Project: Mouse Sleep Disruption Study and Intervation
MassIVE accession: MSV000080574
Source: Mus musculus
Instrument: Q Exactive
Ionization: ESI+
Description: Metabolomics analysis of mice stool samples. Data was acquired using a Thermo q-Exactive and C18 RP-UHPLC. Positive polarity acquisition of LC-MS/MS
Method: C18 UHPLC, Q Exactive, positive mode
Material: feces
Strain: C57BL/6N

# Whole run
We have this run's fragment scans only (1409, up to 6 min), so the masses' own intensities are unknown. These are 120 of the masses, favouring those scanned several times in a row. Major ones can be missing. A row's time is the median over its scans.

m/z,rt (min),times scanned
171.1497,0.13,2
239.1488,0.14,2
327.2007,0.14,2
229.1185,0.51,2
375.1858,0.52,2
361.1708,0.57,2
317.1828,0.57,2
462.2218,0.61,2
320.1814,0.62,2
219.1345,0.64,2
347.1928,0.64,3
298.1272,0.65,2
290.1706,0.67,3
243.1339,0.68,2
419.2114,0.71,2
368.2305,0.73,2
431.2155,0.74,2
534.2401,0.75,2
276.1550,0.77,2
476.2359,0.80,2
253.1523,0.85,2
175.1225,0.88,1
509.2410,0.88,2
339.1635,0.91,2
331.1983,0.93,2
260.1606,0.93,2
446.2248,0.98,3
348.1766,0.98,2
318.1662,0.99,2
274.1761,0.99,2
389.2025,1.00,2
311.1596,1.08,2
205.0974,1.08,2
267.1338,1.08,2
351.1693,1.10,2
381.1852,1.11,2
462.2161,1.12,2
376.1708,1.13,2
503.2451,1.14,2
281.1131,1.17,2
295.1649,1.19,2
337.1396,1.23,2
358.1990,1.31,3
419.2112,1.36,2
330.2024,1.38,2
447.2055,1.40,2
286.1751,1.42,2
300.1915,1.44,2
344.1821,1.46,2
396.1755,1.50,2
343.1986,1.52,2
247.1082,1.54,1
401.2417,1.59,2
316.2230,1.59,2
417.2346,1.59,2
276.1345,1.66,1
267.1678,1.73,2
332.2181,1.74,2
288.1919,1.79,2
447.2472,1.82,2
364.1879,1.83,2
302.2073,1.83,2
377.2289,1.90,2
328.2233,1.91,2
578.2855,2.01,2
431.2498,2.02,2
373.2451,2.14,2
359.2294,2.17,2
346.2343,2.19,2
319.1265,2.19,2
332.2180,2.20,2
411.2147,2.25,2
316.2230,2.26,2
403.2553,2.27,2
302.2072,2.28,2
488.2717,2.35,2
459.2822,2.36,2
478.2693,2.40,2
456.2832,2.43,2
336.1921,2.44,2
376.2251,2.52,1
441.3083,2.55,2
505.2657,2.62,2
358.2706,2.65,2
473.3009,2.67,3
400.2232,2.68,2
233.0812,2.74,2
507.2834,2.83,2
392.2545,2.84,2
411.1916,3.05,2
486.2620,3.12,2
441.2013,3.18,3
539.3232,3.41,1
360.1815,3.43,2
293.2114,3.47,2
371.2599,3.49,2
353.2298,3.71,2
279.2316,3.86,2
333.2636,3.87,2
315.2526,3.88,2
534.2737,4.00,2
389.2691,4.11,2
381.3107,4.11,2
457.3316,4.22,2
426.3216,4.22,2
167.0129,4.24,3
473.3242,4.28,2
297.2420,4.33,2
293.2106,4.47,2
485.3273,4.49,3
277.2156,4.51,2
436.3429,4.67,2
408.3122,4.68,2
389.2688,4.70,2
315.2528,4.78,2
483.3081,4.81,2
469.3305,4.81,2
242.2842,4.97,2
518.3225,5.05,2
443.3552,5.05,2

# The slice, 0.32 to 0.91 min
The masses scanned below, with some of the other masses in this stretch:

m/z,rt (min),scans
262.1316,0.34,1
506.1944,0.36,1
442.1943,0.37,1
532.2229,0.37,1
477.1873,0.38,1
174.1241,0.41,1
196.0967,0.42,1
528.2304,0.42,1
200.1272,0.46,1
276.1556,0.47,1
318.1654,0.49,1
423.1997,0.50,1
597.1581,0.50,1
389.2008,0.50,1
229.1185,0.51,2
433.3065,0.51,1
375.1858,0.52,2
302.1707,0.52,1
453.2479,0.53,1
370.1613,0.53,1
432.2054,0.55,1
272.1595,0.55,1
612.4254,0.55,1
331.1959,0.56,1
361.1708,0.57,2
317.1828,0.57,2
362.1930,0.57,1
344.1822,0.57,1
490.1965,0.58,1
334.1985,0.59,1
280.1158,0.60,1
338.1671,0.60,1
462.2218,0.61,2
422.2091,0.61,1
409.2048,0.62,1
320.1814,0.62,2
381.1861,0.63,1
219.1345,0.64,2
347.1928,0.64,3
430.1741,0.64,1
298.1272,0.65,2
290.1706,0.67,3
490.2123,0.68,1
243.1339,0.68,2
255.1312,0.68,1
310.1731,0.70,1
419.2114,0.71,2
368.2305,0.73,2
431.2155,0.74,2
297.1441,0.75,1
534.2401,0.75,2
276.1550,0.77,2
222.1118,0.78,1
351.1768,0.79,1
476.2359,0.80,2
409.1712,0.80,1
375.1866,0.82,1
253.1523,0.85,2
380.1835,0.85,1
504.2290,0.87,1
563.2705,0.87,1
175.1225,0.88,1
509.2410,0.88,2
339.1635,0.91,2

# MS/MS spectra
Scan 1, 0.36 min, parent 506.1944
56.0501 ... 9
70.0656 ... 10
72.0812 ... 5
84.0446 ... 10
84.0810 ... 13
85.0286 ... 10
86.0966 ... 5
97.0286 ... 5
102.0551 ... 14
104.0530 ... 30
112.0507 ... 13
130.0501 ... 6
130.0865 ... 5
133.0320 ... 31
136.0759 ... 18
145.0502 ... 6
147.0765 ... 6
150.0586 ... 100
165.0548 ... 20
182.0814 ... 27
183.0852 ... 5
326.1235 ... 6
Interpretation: Low-mass fragments fit 147.0765 C5H11N2O3+, 130.0501 C5H8NO3+, 102.0551 C4H8NO2+, 86.0966 C5H12N+, 85.0286 C4H5O2+, 84.0810 C5H10N+, 84.0446 C4H6NO+, 70.0656 C4H8N+, 56.0501 C3H6N+.

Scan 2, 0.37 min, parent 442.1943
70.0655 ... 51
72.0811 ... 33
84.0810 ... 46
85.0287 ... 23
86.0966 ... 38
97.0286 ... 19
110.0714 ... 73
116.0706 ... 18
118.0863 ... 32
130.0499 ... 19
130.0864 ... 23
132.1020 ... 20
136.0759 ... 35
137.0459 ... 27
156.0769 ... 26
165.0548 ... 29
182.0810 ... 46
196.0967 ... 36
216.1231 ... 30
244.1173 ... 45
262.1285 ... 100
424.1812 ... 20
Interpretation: Tentative composition C17H32NO12+. This scan alone may not settle the call. Estimated probability 0.70.
Peak formulas, by exact mass: 70.0655: C4H8N+; 72.0811: C4H10N+; 84.0810: C5H10N+; 85.0287: C4H5O2+; 86.0966: C5H12N+; 97.0286: C5H5O2+; 116.0706: C5H10NO2+; 118.0863: C5H12NO2+; 130.0499: C5H8NO3+; 130.0864: C6H12NO2+; 132.1020: C6H14NO2+; 136.0759: C8H10NO+; 165.0548: C9H9O3+; 182.0810: C9H12NO3+; 196.0967: C10H14NO3+; 216.1231: C10H18NO4+; 244.1173: C11H18NO5+; 262.1285: C11H20NO6+; 424.1812: C17H30NO11+ (H2O lost)

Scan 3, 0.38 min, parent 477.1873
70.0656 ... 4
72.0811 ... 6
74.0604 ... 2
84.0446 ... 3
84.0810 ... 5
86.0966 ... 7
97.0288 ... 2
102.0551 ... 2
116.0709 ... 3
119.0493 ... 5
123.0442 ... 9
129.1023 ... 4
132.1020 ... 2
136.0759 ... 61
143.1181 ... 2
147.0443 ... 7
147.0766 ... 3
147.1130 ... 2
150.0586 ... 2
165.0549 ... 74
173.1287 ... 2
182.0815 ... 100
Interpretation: Low-mass fragments fit 86.0966 C5H12N+, 72.0811 C4H10N+. Ranked ion formulas (unconfirmed): C23H29N2O9+, score 0.14.

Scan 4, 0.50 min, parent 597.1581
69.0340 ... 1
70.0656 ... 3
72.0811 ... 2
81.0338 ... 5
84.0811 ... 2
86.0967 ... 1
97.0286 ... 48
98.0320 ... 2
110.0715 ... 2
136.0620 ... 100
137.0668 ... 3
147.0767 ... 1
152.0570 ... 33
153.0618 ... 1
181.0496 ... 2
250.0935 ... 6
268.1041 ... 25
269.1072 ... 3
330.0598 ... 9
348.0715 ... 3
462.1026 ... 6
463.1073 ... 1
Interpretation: Tentatively Nc1ncnc2c1ncn2C1OC(COP(=O)(O)OC2C(CO)OC(n3cnc4c(N)ncnc43)C2O)C(O)C1O or a related isomer (C20H25N10O10P, [M+H]+). Estimated probability 0.52. Likely class: Purine nucleotides.
Chance of each structure for C20H25N10O10P [M+H]+: Nc1ncnc2c1ncn2C1OC(COP(=O)(O)OC2C(CO)OC(n3cnc4c(N)ncnc43)C2O)C(O)C1O: 32%; Nc1ncnc2c1ncn2C1OC(COP(=O)(O)OC2C(O)C(CO)OC2n2cnc3c(N)ncnc32)C(O)C1O: 10%; Nc1ncnc2c1ncn2C1OC(COP(=O)(O)OCC2OC(n3cnc4c(N)ncnc43)C(O)C2O)C(O)C1O: 4%; COC1OC(n2cnc3c(N)ncnc32)C(O)C1OP(=O)(O)OCC1OC(n2cnc3c(N)ncnc32)C(O)C1O: 4%; not listed: 50%
Peak formulas, by exact mass: 81.0338: C5H5O+; 97.0286: C5H5O2+; 136.0620: C5H6N5+; 152.0570: C5H6N5O+

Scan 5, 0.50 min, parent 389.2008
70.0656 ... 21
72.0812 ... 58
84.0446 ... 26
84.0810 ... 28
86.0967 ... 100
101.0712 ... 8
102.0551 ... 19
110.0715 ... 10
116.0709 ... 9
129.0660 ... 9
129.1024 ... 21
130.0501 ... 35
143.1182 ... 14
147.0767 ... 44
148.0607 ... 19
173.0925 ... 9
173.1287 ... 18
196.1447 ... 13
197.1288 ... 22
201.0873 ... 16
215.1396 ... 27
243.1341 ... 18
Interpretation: C16H29N4O7+; most likely C16H28N4O7 as [M+H]+. No structure assigned. This scan alone may not settle the call. Estimated probability 0.79.
Chance of each structure for C16H28N4O7 [M+H]+: Gln-Leu-Glu, CC(C)CC(NC(=O)C(N)CCC(N)=O)C(=O)NC(CCC(=O)O)C(=O)O: 29%; Gln-Ile-Glu, CCC(C)C(NC(=O)C(N)CCC(N)=O)C(=O)NC(CCC(=O)O)C(=O)O: 3%; not listed: 68%
Peak formulas, by exact mass: 70.0656: C4H8N+; 72.0812: C4H10N+; 84.0446: C4H6NO+; 84.0810: C5H10N+; 86.0967: C5H12N+; 101.0712: C4H9N2O+; 102.0551: C4H8NO2+; 110.0715: C5H8N3+; 116.0709: C5H10NO2+; 129.0660: C5H9N2O2+; 129.1024: C6H13N2O+; 130.0501: C5H8NO3+; 143.1182: C7H15N2O+; 147.0767: C5H11N2O3+; 148.0607: C5H10NO4+; 173.0925: C7H13N2O3+; 173.1287: C8H17N2O2+; 196.1447: C10H18N3O+; 197.1288: C10H17N2O2+; 201.0873: C8H13N2O4+; 215.1396: C10H19N2O3+; 243.1341: C11H19N2O4+

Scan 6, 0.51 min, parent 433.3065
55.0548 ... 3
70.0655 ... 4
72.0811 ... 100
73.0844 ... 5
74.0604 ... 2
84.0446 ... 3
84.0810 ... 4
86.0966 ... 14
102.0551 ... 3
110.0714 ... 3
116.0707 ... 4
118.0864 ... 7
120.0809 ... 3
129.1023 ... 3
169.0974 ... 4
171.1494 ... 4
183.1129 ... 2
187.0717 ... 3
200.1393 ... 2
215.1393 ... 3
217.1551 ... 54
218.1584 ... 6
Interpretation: Possibly a dimer of the ion at 217.1551. Ranked ion formulas (unconfirmed): C25H41N2O4+, score 0.51. The first would be C25H40N2O4 as [M+H]+. Under C25H41N2O4+: fragment formulas: 217.1551 C10H21N2O3+, 171.1494 C9H19N2O+, 118.0864 C5H12NO2+, 86.0966 C5H12N+, 72.0811 C4H10N+, 70.0655 C4H8N+.

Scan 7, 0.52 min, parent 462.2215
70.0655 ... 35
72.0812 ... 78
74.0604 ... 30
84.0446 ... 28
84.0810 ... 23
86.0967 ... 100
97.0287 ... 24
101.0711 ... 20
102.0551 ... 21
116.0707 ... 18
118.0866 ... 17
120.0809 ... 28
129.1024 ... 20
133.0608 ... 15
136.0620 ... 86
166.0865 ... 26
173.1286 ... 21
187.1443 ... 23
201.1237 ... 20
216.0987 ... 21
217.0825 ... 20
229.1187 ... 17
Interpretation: Tentative composition C18H32N5O9+. Estimated probability 0.72.
Peak formulas, by exact mass: 70.0655: C4H8N+; 72.0812: C4H10N+; 74.0604: C3H8NO+; 84.0446: C4H6NO+; 84.0810: C5H10N+; 86.0967: C5H12N+; 97.0287: C5H5O2+; 101.0711: C4H9N2O+; 102.0551: C4H8NO2+; 116.0707: C5H10NO2+; 118.0866: C5H12NO2+; 129.1024: C6H13N2O+; 133.0608: C4H9N2O3+; 136.0620: C5H6N5+; 166.0865: C9H12NO2+; 173.1286: C8H17N2O2+; 187.1443: C9H19N2O2+; 201.1237: C9H17N2O3+; 216.0987: C8H14N3O4+; 217.0825: C8H13N2O5+; 229.1187: C10H17N2O4+

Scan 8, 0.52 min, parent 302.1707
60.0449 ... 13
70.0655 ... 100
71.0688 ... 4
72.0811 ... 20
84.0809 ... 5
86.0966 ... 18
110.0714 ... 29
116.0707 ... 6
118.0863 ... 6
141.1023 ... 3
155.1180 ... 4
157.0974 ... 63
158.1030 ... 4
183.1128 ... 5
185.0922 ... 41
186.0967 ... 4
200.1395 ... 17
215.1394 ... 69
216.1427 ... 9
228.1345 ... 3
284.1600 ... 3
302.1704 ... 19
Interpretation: [M+H]+ of C13H23N3O5; probably Ser-Pro-Val, CC(C)C(NC(=O)C1CCCN1C(=O)C(N)CO)C(=O)O or a near isomer. Estimated probability 0.70. Likely class: Carboxylic acids and derivatives.
Peak formulas, by exact mass: 60.0449: C2H6NO+; 70.0655: C4H8N+; 72.0811: C4H10N+; 84.0809: C5H10N+; 86.0966: C5H12N+; 110.0714: C5H8N3+; 116.0707: C5H10NO2+; 118.0863: C5H12NO2+; 157.0974: C7H13N2O2+; 183.1128: C9H15N2O2+; 185.0922: C8H13N2O3+; 200.1395: C9H18N3O2+; 215.1394: C10H19N2O3+ (C3H5NO2 lost); 302.1704: C13H24N3O5+ (precursor)

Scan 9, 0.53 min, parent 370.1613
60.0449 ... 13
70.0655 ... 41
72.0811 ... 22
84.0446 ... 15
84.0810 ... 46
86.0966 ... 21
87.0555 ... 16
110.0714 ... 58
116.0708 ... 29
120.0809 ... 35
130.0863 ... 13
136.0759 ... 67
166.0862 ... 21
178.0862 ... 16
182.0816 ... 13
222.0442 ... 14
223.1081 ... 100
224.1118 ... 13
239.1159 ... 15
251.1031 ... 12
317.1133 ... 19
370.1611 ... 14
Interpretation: Tentatively Ser-Thr-Tyr, CC(O)C(NC(=O)C(N)CO)C(=O)NC(Cc1ccc(O)cc1)C(=O)O or a related isomer (C16H23N3O7, [M+H]+). Estimated probability 0.50.
Peak formulas, by exact mass: 60.0449: C2H6NO+; 70.0655: C4H8N+; 72.0811: C4H10N+; 84.0446: C4H6NO+; 84.0810: C5H10N+; 86.0966: C5H12N+; 87.0555: C3H7N2O+; 110.0714: C5H8N3+; 116.0708: C5H10NO2+; 130.0863: C6H12NO2+; 136.0759: C8H10NO+; 166.0862: C9H12NO2+; 178.0862: C10H12NO2+; 182.0816: C9H12NO3+; 223.1081: C11H15N2O3+; 239.1159: C12H17NO4+•; 251.1031: C12H15N2O4+; 317.1133: C16H17N2O5+ (2 H2O + NH3 lost); 370.1611: C16H24N3O7+ (precursor)

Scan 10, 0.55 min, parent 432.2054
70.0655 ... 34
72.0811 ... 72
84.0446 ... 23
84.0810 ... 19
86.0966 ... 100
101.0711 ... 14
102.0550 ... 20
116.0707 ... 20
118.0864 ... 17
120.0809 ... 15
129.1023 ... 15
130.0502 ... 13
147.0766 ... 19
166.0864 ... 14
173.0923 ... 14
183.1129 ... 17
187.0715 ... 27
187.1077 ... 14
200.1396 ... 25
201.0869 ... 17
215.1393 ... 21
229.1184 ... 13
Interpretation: Tentative composition C17H30N5O8+. Estimated probability 0.74.
Peak formulas, by exact mass: 70.0655: C4H8N+; 72.0811: C4H10N+; 84.0446: C4H6NO+; 84.0810: C5H10N+; 86.0966: C5H12N+; 101.0711: C4H9N2O+; 102.0550: C4H8NO2+; 116.0707: C5H10NO2+; 118.0864: C5H12NO2+; 129.1023: C6H13N2O+; 130.0502: C5H8NO3+; 147.0766: C5H11N2O3+; 166.0864: C9H12NO2+; 173.0923: C7H13N2O3+; 183.1129: C9H15N2O2+; 187.0715: C7H11N2O4+; 187.1077: C8H15N2O3+; 200.1396: C9H18N3O2+; 201.0869: C8H13N2O4+; 215.1393: C10H19N2O3+; 229.1184: C10H17N2O4+

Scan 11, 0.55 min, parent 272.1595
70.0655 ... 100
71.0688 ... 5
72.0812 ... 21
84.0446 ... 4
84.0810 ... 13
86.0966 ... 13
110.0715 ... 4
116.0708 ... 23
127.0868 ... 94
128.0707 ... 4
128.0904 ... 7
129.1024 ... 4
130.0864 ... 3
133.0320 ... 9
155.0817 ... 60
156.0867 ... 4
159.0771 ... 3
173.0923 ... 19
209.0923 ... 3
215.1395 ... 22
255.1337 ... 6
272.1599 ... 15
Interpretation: Tentatively Gly-Pro-Val, CC(C)C(NC(=O)C1CCCN1C(=O)CN)C(=O)O or a related isomer (C12H21N3O4, [M+H]+). Estimated probability 0.66. Likely class: Polypeptides.
Peak formulas, by exact mass: 70.0655: C4H8N+; 72.0812: C4H10N+; 84.0810: C5H10N+; 86.0966: C5H12N+; 116.0708: C5H10NO2+; 127.0868: C6H11N2O+; 129.1024: C6H13N2O+; 155.0817: C7H11N2O2+; 173.0923: C7H13N2O3+ (C5H9NO lost); 215.1395: C10H19N2O3+ (C2H3NO lost); 255.1337: C12H19N2O4+ (NH3 lost); 272.1599: C12H22N3O4+ (precursor)

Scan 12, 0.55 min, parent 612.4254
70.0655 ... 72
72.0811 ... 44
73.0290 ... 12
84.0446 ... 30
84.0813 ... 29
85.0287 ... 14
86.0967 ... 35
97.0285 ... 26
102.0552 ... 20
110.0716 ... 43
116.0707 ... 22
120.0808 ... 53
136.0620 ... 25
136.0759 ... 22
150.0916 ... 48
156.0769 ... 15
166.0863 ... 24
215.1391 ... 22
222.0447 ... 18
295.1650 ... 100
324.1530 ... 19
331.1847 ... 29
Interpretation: Low-mass fragments fit 116.0707 C5H10NO2+, 102.0552 C4H8NO2+, 86.0967 C5H12N+, 85.0287 C4H5O2+, 84.0813 C5H10N+, 84.0446 C4H6NO+, 73.0290 C3H5O2+, 72.0811 C4H10N+, 70.0655 C4H8N+. Commonly read as 86.0967 (leucine or isoleucine immonium), 84.0813 (lysine or pipecolate immonium), 84.0446 (glutamate or glutamine fragment), though other structures fit.

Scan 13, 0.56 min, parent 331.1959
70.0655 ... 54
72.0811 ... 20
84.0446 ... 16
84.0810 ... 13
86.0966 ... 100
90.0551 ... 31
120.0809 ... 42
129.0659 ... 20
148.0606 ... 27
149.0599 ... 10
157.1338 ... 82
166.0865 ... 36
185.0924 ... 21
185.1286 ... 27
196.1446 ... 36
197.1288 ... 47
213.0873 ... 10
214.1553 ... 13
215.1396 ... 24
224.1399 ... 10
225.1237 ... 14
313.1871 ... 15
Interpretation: C14H27N4O5+; most likely C14H26N4O5 as [M+H]+. No structure assigned. This scan alone may not settle the call. Estimated probability 0.83.
Chance of each structure for C14H26N4O5 [M+H]+: Ala-Leu-Gln, CC(C)CC(NC(=O)C(C)N)C(=O)NC(CCC(N)=O)C(=O)O: 8%; Ile-Ala-Gln, CCC(C)C(N)C(=O)NC(C)C(=O)NC(CCC(N)=O)C(=O)O: 4%; Leu-Ala-Gln, CC(C)CC(N)C(=O)NC(C)C(=O)NC(CCC(N)=O)C(=O)O: 4%; Ala-Ile-Gln, CCC(C)C(NC(=O)C(C)N)C(=O)NC(CCC(N)=O)C(=O)O: 4%; not listed: 80%
Peak formulas, by exact mass: 70.0655: C4H8N+; 72.0811: C4H10N+; 84.0446: C4H6NO+; 84.0810: C5H10N+; 86.0966: C5H12N+; 90.0551: C3H8NO2+; 129.0659: C5H9N2O2+; 148.0606: C5H10NO4+; 149.0599: C9H9O2+; 157.1338: C8H17N2O+; 166.0865: C9H12NO2+; 185.0924: C8H13N2O3+; 185.1286: C9H17N2O2+; 196.1446: C10H18N3O+; 197.1288: C10H17N2O2+; 213.0873: C9H13N2O4+; 214.1553: C10H20N3O2+; 215.1396: C10H19N2O3+; 224.1399: C11H18N3O2+; 225.1237: C11H17N2O3+; 313.1871: C14H25N4O4+ (H2O lost)

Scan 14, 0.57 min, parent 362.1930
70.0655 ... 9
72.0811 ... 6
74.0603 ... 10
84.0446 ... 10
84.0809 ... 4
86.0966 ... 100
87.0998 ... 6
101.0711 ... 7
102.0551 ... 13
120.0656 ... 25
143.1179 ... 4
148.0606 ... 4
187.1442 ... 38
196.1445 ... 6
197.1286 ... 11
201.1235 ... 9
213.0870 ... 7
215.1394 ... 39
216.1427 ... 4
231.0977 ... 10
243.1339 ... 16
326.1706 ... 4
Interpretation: C15H28N3O7+; most likely C15H27N3O7 as [M+H]+. No structure assigned. Estimated probability 1.00. Likely class: Polypeptides.
Chance of each structure for C15H27N3O7 [M+H]+: Leu-Glu-Thr, CC(C)CC(N)C(=O)NC(CCC(=O)O)C(=O)NC(C(=O)O)C(C)O: 9%; Ile-Glu-Thr, CCC(C)C(N)C(=O)NC(CCC(=O)O)C(=O)NC(C(=O)O)C(C)O: 5%; Leu-Thr-Glu, CC(C)CC(N)C(=O)NC(C(=O)NC(CCC(=O)O)C(=O)O)C(C)O: 4%; not listed: 82%
Peak formulas, by exact mass: 70.0655: C4H8N+; 72.0811: C4H10N+; 74.0603: C3H8NO+; 84.0446: C4H6NO+; 86.0966: C5H12N+; 101.0711: C4H9N2O+; 102.0551: C4H8NO2+; 148.0606: C5H10NO4+; 187.1442: C9H19N2O2+; 196.1445: C10H18N3O+; 197.1286: C10H17N2O2+; 201.1235: C9H17N2O3+; 213.0870: C9H13N2O4+; 215.1394: C10H19N2O3+; 231.0977: C9H15N2O5+; 243.1339: C11H19N2O4+; 326.1706: C15H24N3O5+ (2 H2O lost)

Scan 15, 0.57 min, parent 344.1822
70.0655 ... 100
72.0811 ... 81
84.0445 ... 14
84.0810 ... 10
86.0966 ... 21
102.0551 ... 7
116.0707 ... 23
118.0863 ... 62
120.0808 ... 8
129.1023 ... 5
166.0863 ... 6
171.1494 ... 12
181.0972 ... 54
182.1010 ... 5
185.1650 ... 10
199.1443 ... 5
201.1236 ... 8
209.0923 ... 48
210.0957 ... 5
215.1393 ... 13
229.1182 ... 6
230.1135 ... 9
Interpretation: Appears at about the same time as scan 14, and the two masses fit one molecule, C15H27N3O7, as [M+H]+ there and [M+H-H2O]+ here. From this scan alone: [M+H]+ of C15H25N3O6; probably Glu-Val-Pro, CC(C)C(NC(=O)C(N)CCC(=O)O)C(=O)N1CCCC1C(=O)O or a near isomer. Estimated probability 0.72.
Peak formulas, by exact mass: 70.0655: C4H8N+; 72.0811: C4H10N+; 84.0445: C4H6NO+; 84.0810: C5H10N+; 86.0966: C5H12N+; 102.0551: C4H8NO2+; 116.0707: C5H10NO2+; 118.0863: C5H12NO2+; 129.1023: C6H13N2O+; 166.0863: C9H12NO2+; 171.1494: C9H19N2O+; 181.0972: C9H13N2O2+; 185.1650: C10H21N2O+; 199.1443: C10H19N2O2+; 201.1236: C9H17N2O3+; 209.0923: C10H13N2O3+; 215.1393: C10H19N2O3+; 229.1182: C10H17N2O4+; 230.1135: C9H16N3O4+

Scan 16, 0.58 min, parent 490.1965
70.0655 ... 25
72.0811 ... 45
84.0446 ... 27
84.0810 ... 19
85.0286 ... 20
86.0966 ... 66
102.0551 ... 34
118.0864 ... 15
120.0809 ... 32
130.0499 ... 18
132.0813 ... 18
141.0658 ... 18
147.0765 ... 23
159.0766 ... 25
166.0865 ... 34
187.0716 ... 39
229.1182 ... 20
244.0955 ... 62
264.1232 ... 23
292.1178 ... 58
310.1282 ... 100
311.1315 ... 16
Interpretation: Low-mass fragments fit 159.0766 C6H11N2O3+, 147.0765 C5H11N2O3+, 141.0658 C6H9N2O2+, 132.0813 C9H10N+, 130.0499 C5H8NO3+, 118.0864 C5H12NO2+, 102.0551 C4H8NO2+, 86.0966 C5H12N+, 85.0286 C4H5O2+, 84.0810 C5H10N+, 84.0446 C4H6NO+, 72.0811 C4H10N+, 70.0655 C4H8N+. Commonly read as 86.0966 (leucine or isoleucine immonium), 84.0810 (lysine or pipecolate immonium), 84.0446 (glutamate or glutamine fragment), though other structures fit.

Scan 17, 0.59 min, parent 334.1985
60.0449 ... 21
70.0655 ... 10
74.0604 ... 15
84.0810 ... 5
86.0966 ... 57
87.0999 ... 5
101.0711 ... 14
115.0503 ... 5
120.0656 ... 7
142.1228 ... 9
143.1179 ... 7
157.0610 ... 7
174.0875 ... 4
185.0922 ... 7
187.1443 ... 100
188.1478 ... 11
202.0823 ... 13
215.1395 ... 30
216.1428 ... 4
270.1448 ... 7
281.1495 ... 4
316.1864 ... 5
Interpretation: Tentatively Leu-Thr-Thr, CC(C)CC(N)C(=O)NC(C(=O)NC(C(=O)O)C(C)O)C(C)O or a related isomer (C14H27N3O6, [M+H]+). Estimated probability 0.51.
Chance of each structure for C14H27N3O6 [M+H]+: Leu-Thr-Thr, CC(C)CC(N)C(=O)NC(C(=O)NC(C(=O)O)C(C)O)C(C)O: 28%; Ile-Thr-Thr, CCC(C)C(N)C(=O)NC(C(=O)NC(C(=O)O)C(C)O)C(C)O: 8%; not listed: 64%
Peak formulas, by exact mass: 60.0449: C2H6NO+; 70.0655: C4H8N+; 74.0604: C3H8NO+; 84.0810: C5H10N+; 86.0966: C5H12N+; 101.0711: C4H9N2O+; 115.0503: C4H7N2O2+; 142.1228: C8H16NO+; 143.1179: C7H15N2O+; 157.0610: C6H9N2O3+; 174.0875: C6H12N3O3+; 185.0922: C8H13N2O3+; 187.1443: C9H19N2O2+; 202.0823: C7H12N3O4+; 215.1395: C10H19N2O3+; 270.1448: C12H20N3O4+; 281.1495: C14H21N2O4+ (2 H2O + NH3 lost); 316.1864: C14H26N3O5+ (H2O lost)

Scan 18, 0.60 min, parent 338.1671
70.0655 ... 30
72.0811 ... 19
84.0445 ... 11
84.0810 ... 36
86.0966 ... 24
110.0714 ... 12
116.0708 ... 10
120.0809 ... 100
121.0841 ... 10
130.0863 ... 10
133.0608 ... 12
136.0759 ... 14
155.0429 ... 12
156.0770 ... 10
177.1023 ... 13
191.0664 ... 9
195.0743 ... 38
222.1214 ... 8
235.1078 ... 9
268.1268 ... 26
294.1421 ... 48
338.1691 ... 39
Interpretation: Tentative composition C14H25N3NaO5+. This ion alone may not settle the call. Estimated probability 0.70.
Peak formulas, by exact mass: 70.0655: C4H8N+; 72.0811: C4H10N+; 84.0445: C4H6NO+; 84.0810: C5H10N+; 86.0966: C5H12N+; 110.0714: C5H8N3+; 116.0708: C5H10NO2+; 130.0863: C6H12NO2+; 133.0608: C4H9N2O3+; 136.0759: C8H10NO+; 155.0429: C4H8N2NaO3+; 156.0770: C6H10N3O2+; 177.1023: C10H13N2O+; 191.0664: C6H11N2O5+; 195.0743: C7H12N2NaO3+; 222.1214: C9H17N3NaO2+; 235.1078: C12H15N2O3+; 268.1268: C10H19N3NaO4+ (C4H6O lost); 294.1421: C12H21N3NaO4+ (C2H4O lost); 338.1691: C14H25N3NaO5+ (precursor)

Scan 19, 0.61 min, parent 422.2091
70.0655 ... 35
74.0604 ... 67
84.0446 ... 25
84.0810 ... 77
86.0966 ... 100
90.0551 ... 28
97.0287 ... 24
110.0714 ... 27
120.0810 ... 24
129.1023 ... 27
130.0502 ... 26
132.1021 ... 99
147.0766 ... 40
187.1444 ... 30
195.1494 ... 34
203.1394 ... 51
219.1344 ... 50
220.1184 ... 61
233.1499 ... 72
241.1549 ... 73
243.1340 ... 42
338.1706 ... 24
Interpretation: Low-mass fragments fit 130.0502 C5H8NO3+, 90.0551 C3H8NO2+, 86.0966 C5H12N+, 84.0810 C5H10N+, 84.0446 C4H6NO+, 74.0604 C3H8NO+, 70.0655 C4H8N+. Commonly read as 86.0966 (leucine or isoleucine immonium), 84.0810 (lysine or pipecolate immonium), 84.0446 (glutamate or glutamine fragment), though other structures fit.

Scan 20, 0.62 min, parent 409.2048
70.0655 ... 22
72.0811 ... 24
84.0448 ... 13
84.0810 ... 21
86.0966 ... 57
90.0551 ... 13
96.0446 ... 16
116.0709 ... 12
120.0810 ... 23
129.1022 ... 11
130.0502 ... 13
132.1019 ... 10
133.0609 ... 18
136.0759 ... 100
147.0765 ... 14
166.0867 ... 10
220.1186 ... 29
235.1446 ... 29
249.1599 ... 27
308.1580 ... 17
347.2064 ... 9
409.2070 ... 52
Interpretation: Tentative composition C17H30N4NaO6+. This ion alone may not settle the call. Estimated probability 0.66.
Peak formulas, by exact mass: 70.0655: C4H8N+; 72.0811: C4H10N+; 84.0448: C4H6NO+; 84.0810: C5H10N+; 86.0966: C5H12N+; 90.0551: C3H8NO2+; 96.0446: C5H6NO+; 116.0709: C5H10NO2+; 129.1022: C6H13N2O+; 130.0502: C5H8NO3+; 132.1019: C6H14NO2+; 133.0609: C4H9N2O3+; 136.0759: C8H10NO+; 147.0765: C5H11N2O3+; 166.0867: C9H12NO2+; 220.1186: C9H18NO5+; 249.1599: C14H21N2O2+; 308.1580: C13H23N3NaO4+; 347.2064: C16H28N4NaO3+ (CH2O3 lost); 409.2070: C17H30N4NaO6+ (precursor)

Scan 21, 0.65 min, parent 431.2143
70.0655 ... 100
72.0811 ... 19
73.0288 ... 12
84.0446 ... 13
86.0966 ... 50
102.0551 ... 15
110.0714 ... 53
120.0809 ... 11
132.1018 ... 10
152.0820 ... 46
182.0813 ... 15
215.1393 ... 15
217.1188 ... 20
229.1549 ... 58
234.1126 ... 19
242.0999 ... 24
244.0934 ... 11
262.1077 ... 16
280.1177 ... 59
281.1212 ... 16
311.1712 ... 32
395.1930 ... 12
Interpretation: Tentative composition C18H31N4O8+. This scan alone may not settle the call. Estimated probability 0.71.
Peak formulas, by exact mass: 70.0655: C4H8N+; 72.0811: C4H10N+; 73.0288: C3H5O2+; 84.0446: C4H6NO+; 86.0966: C5H12N+; 102.0551: C4H8NO2+; 110.0714: C5H8N3+; 132.1018: C6H14NO2+; 152.0820: C7H10N3O+; 182.0813: C9H12NO3+; 215.1393: C10H19N2O3+; 217.1188: C9H17N2O4+; 229.1549: C11H21N2O3+; 234.1126: C13H16NO3+; 244.0934: C9H14N3O5+; 280.1177: C14H18NO5+; 395.1930: C18H27N4O6+ (2 H2O lost)

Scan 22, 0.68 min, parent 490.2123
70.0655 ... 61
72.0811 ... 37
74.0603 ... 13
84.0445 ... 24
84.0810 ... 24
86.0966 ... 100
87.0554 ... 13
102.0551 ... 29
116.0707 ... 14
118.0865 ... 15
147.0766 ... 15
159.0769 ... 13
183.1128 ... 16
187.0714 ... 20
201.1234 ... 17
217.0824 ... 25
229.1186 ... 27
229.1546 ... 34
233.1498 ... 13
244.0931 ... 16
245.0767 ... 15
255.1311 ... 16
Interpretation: Tentative composition C19H32N5O10+. Estimated probability 0.68.
Peak formulas, by exact mass: 70.0655: C4H8N+; 72.0811: C4H10N+; 74.0603: C3H8NO+; 84.0445: C4H6NO+; 84.0810: C5H10N+; 86.0966: C5H12N+; 87.0554: C3H7N2O+; 102.0551: C4H8NO2+; 116.0707: C5H10NO2+; 118.0865: C5H12NO2+; 147.0766: C5H11N2O3+; 159.0769: C6H11N2O3+; 183.1128: C9H15N2O2+; 187.0714: C7H11N2O4+; 201.1234: C9H17N2O3+; 217.0824: C8H13N2O5+; 229.1186: C10H17N2O4+; 229.1546: C11H21N2O3+; 233.1498: C10H21N2O4+; 244.0931: C9H14N3O5+; 245.0767: C9H13N2O6+; 255.1311: C7H19N4O6+

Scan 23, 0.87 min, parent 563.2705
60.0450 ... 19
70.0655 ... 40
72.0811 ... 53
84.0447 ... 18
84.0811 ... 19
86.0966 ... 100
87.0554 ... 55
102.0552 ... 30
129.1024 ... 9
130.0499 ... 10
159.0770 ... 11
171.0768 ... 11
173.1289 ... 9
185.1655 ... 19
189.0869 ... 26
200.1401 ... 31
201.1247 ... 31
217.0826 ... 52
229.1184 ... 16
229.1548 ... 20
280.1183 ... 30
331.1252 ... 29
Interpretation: Low-mass fragments fit 130.0499 C5H8NO3+, 102.0552 C4H8NO2+, 87.0554 C3H7N2O+, 86.0966 C5H12N+, 84.0811 C5H10N+, 84.0447 C4H6NO+, 72.0811 C4H10N+, 70.0655 C4H8N+, 60.0450 C2H6NO+. Commonly read as 86.0966 (leucine or isoleucine immonium), 84.0811 (lysine or pipecolate immonium), 84.0447 (glutamate or glutamine fragment), though other structures fit.

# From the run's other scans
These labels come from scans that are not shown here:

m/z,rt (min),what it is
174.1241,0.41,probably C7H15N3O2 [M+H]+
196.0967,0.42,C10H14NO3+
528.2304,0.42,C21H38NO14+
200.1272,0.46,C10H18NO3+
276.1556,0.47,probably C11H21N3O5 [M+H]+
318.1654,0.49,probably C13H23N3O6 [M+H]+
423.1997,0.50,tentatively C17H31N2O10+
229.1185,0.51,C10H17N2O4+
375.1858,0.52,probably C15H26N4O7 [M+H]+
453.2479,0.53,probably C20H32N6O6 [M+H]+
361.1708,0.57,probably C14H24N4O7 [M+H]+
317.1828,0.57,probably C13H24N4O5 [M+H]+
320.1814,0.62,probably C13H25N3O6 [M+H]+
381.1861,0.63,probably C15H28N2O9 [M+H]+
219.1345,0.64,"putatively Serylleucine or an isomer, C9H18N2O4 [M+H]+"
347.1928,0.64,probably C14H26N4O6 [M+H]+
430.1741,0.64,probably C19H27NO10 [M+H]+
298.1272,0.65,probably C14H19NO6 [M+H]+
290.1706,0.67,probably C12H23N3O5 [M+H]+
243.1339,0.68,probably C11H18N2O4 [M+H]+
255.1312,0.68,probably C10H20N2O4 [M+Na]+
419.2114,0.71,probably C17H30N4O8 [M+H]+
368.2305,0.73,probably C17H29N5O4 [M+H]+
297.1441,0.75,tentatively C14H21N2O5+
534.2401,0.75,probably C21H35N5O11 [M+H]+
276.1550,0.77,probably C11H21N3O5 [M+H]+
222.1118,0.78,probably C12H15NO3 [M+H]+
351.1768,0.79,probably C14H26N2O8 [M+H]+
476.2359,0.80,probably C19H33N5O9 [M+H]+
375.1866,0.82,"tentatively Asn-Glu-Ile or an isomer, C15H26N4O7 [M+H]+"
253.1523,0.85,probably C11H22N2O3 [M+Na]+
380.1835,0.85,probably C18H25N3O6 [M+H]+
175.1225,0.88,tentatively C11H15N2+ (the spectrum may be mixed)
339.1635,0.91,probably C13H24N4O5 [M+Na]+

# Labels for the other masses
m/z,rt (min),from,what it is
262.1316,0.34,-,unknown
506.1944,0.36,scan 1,unknown
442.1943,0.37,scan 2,tentatively C17H32NO12+
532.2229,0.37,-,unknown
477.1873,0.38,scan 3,unknown
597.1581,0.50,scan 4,"tentatively Nc1ncnc2c1ncn2C1OC(COP(=O)(O)OC2C(CO)OC(n3cnc4c(N)ncnc43)C2O)C(O)C1O or an isomer, C20H25N10O10P [M+H]+"
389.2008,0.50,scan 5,probably C16H28N4O7 [M+H]+
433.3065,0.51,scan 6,unknown
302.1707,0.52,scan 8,"likely Ser-Pro-Val or an isomer, C13H23N3O5 [M+H]+"
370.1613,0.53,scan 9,"tentatively Ser-Thr-Tyr or an isomer, C16H23N3O7 [M+H]+"
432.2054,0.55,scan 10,tentatively C17H30N5O8+
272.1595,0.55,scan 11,"tentatively Gly-Pro-Val or an isomer, C12H21N3O4 [M+H]+"
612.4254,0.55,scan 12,unknown
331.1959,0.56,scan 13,probably C14H26N4O5 [M+H]+
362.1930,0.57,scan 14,probably C15H27N3O7 [M+H]+
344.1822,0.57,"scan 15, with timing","likely Glu-Val-Pro or an isomer, C15H25N3O6 [M+H]+, though it may just be [M+H-H2O]+ of the molecule that gives 362.1930 (C15H27N3O7)"
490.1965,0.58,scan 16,unknown
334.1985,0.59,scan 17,"tentatively Leu-Thr-Thr or an isomer, C14H27N3O6 [M+H]+"
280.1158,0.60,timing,probably [M+H-H2O]+ of the molecule that gives 298.1272 (C14H19NO6)
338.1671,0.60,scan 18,tentatively C14H25N3NaO5+
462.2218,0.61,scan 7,tentatively C18H32N5O9+
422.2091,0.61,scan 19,unknown
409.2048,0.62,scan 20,tentatively C17H30N4NaO6+
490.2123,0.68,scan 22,tentatively C19H32N5O10+
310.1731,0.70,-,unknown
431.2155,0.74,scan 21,tentatively C18H31N4O8+
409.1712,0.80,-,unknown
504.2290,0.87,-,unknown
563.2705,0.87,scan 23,unknown
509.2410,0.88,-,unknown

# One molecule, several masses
- At 0.65 min, 2 masses probably come from one molecule, C14H19NO6: 298.1272 [M+H]+ and 280.1158 [M+H-H2O]+.